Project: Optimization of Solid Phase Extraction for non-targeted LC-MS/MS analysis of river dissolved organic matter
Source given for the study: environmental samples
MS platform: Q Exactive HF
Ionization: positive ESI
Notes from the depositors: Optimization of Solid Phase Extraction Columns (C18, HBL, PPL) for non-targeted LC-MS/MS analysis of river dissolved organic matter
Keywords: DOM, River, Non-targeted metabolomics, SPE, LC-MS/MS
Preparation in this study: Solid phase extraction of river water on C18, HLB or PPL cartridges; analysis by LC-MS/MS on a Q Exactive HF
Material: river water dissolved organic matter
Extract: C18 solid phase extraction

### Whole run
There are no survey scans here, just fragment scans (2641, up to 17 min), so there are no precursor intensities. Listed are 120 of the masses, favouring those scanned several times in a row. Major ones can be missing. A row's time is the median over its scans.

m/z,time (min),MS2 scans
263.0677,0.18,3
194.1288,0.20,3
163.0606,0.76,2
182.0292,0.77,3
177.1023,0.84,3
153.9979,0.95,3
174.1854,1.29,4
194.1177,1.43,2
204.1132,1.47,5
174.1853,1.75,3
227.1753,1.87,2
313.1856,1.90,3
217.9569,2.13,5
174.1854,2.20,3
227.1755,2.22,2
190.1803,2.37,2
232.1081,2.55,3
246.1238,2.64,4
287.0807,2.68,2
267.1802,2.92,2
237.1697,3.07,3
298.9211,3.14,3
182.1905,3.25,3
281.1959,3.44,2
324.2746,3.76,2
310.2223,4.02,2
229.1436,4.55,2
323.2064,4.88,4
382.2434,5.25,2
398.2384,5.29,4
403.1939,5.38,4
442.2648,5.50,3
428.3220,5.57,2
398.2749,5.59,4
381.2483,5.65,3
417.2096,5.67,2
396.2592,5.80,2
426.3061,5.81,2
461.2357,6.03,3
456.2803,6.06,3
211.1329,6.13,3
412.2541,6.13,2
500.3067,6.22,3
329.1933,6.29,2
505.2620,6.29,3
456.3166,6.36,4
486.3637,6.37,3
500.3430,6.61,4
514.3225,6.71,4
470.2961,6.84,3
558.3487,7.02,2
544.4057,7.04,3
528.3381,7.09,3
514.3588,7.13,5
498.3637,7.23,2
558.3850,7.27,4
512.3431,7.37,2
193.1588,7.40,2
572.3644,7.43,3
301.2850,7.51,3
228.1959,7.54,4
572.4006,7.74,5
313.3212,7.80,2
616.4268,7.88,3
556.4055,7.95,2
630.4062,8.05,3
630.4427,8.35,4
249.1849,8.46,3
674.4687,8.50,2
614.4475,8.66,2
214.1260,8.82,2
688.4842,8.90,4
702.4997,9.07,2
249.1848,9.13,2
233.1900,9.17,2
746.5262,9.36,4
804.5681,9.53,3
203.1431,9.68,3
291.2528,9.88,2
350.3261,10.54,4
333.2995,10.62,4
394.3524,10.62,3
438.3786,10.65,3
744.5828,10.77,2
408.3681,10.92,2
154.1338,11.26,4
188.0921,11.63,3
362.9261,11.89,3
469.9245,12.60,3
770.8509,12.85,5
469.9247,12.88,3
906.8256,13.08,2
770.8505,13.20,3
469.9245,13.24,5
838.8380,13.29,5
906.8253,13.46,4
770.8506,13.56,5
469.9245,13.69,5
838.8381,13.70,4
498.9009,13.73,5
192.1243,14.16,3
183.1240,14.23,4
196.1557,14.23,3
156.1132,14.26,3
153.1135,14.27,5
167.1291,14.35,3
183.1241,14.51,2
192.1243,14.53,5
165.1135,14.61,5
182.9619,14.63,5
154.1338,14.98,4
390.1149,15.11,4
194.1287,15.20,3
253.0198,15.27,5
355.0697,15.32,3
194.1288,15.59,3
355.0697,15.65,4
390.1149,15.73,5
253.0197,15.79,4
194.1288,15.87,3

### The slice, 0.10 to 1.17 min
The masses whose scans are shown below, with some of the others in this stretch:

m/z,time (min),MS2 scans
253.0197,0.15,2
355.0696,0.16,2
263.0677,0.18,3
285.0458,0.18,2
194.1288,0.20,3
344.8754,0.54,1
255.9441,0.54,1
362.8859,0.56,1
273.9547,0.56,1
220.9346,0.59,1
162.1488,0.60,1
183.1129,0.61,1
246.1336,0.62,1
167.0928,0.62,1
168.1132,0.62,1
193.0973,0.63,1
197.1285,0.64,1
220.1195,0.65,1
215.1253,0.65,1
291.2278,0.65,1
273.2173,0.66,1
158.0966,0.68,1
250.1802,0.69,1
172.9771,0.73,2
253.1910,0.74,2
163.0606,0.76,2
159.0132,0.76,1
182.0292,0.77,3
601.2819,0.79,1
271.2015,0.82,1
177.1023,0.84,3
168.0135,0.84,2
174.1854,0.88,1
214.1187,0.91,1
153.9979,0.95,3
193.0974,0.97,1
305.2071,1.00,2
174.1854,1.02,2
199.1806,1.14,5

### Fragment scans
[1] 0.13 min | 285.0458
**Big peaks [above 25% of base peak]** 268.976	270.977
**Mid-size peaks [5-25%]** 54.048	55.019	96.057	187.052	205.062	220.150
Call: Reads as inorganic or metal-containing ion.

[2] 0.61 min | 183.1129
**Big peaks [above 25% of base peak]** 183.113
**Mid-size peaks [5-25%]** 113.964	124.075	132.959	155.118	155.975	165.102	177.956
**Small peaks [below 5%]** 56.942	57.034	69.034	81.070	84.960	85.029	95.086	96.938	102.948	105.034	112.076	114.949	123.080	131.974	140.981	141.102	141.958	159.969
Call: Neutral losses: H2O to 165.102, CO to 155.118, C2H2O to 141.102. Tentative composition C9H15N2O2+. The call may need more than this one scan.

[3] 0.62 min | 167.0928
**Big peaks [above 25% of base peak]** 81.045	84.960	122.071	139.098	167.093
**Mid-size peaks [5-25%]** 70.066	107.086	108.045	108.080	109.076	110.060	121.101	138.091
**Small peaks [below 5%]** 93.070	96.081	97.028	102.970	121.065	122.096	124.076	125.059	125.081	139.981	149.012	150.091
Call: Neutral losses: CO to 139.098, CH3NO to 122.071. Fragment formulas: 139.098 C6H11N4+, 122.071 C6H8N3+. [M+H]+ of C7H10N4O; best candidate, uncertain: 4-amino-5-formamidomethyl-2-methylpyrimidine, Cc1ncc(CNC=O)c(N)n1.
Possible structures for C7H10N4O [M+H]+ (probability): 4-amino-5-formamidomethyl-2-methylpyrimidine, Cc1ncc(CNC=O)c(N)n1, p=0.61; other, p=0.39

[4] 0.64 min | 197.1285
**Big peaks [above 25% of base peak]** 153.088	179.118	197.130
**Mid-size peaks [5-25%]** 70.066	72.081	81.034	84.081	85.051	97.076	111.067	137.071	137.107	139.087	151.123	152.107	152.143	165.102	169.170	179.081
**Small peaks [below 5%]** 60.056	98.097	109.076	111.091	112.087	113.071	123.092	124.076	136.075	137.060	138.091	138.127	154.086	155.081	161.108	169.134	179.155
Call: Neutral losses: H2O to 179.118, C2H4O2 to 137.107. Tentative composition C10H17N2O2+.

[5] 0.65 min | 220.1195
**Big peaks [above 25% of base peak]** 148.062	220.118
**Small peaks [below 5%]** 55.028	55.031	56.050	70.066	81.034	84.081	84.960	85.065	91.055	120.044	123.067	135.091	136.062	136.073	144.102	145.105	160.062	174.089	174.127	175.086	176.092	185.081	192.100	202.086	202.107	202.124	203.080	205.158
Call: Small ions: 160.062 C7H6N5+, 148.062 C6H6N5+, 136.062 C5H6N5+, 56.050 C3H6N+. Tentative formulas, best first: C10H14N5O+, score 0.95. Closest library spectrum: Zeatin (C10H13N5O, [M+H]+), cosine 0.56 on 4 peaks; too weak to name it.

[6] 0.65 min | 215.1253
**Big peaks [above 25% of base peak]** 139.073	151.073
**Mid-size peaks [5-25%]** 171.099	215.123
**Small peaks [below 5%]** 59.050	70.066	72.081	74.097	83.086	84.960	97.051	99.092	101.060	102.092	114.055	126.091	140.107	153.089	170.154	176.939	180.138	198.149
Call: [M+H]+ of C7H14N6O2; a weak lead is 2-N,4-N-bis(methoxymethyl)-1,3,5-triazine-2,4,6-triamine, COCNc1nc(N)nc(NCOC)n1 or something close to it.

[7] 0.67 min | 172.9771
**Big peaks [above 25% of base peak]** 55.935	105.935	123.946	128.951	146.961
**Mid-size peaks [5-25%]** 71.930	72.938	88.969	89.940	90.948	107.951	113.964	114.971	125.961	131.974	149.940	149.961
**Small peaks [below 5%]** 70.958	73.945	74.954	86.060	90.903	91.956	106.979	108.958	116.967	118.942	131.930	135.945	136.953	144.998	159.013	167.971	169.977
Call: Reads as inorganic or metal-containing ion.

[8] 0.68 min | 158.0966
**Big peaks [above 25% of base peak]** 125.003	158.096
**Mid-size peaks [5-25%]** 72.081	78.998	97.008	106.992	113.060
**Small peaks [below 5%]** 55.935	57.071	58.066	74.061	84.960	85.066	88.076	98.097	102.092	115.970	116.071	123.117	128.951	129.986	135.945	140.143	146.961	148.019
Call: Formula: undetermined. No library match.

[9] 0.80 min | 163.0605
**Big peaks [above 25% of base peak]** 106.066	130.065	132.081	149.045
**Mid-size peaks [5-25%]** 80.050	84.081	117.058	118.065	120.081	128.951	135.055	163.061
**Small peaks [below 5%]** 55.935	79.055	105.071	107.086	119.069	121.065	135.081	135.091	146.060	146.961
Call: Reads as siloxane background ion. A better scan would help confirm this.

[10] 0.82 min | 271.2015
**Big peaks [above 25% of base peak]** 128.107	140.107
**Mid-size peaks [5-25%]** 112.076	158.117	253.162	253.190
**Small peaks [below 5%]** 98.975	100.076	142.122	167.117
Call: Neutral losses: H2O to 253.190. Likely formula C14H26N2O3 ([M+H]+, ion C14H27N2O3+).

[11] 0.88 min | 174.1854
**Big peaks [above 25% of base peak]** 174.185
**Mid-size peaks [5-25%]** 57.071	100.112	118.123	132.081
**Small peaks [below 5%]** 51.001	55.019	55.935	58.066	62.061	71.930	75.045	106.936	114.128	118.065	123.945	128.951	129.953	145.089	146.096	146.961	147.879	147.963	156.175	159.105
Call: Fragments: 118.123 C6H16NO+, 100.112 C6H14N+, 57.071 C4H9+. Likely formula C10H23NO ([M+H]+, ion C10H24NO+). Likely class: Organonitrogen compounds.

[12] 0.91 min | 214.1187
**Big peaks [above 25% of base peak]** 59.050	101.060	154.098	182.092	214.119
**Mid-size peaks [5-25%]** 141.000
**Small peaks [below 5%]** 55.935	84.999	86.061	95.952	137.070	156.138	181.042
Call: Likely formula C9H15N3O3 ([M+H]+, ion C9H16N3O3+).

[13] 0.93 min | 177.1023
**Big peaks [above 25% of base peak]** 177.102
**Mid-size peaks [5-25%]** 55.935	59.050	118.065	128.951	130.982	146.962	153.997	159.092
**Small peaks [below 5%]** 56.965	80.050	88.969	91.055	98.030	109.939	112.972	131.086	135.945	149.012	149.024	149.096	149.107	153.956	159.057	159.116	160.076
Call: Neutral losses: NH3 to 160.076, H2O to 159.092, CO to 149.107. Likely formula C10H12N2O ([M+H]+, ion C10H13N2O+).

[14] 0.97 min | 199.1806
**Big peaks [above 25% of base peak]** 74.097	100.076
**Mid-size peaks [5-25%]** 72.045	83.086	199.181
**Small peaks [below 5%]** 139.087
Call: Likely formula C11H22N2O ([M+H]+, ion C11H23N2O+). Likely class: Organic carbonic acids and derivatives.
Possible structures for C11H22N2O [M+H]+ (probability): 3-cyclohexyl-1,1-diethylurea, CCN(CC)C(=O)NC1CCCCC1, p=0.20; other, p=0.80

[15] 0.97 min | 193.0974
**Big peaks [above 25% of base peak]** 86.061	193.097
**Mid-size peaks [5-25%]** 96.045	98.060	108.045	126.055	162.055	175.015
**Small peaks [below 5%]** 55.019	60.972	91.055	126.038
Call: Composition C10H13N2O2+; not identified further.

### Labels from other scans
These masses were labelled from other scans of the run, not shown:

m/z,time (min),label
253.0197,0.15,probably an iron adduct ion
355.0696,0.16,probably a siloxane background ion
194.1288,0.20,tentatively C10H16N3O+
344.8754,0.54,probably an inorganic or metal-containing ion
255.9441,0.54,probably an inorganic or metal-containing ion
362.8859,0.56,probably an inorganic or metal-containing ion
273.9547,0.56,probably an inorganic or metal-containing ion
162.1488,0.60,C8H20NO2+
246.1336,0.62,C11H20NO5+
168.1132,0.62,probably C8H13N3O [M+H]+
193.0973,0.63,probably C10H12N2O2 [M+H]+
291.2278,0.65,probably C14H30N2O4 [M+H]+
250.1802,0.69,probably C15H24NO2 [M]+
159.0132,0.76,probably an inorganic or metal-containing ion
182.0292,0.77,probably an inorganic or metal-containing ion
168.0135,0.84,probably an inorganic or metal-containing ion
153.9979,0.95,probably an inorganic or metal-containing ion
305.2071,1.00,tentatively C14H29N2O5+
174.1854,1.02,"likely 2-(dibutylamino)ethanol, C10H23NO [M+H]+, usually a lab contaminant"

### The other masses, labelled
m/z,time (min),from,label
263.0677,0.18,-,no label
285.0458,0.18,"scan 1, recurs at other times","probably an inorganic or metal-containing ion (perhaps background, or a peak's tail)"
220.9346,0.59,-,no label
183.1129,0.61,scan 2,tentatively C9H15N2O2+
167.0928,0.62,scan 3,"tentatively 4-amino-5-formamidomethyl-2-methylpyrimidine, C7H10N4O [M+H]+"
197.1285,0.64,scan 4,tentatively C10H17N2O2+
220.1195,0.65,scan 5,no label
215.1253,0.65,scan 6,"tentatively 2-N,4-N-bis(methoxymethyl)-1,3,5-triazine-2,4,6-triamine or an isomer, C7H14N6O2 [M+H]+, usually a lab contaminant"
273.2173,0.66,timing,probably [M+H-H2O]+ of the molecule that gives 291.2278 (C14H30N2O4)
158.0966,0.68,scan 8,no label
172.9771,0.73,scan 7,probably an inorganic or metal-containing ion
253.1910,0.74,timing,probably [M+H-H2O]+ of the molecule that gives 271.2015 (C14H26N2O3)
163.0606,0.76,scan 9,probably a siloxane background ion
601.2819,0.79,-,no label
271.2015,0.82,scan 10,probably C14H26N2O3 [M+H]+
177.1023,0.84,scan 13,probably C10H12N2O [M+H]+
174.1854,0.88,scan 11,probably C10H23NO [M+H]+
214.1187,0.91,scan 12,probably C9H15N3O3 [M+H]+
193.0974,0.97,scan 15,C10H13N2O2+
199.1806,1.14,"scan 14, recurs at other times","probably C11H22N2O [M+H]+ (perhaps background, or a peak's tail)"

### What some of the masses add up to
- At 0.65 min, 2 masses probably come from one molecule, C14H30N2O4: 291.2278 [M+H]+ and 273.2173 [M+H-H2O]+.
- At 0.82 min, 2 masses probably come from one molecule, C14H26N2O3: 271.2015 [M+H]+ and 253.1910 [M+H-H2O]+.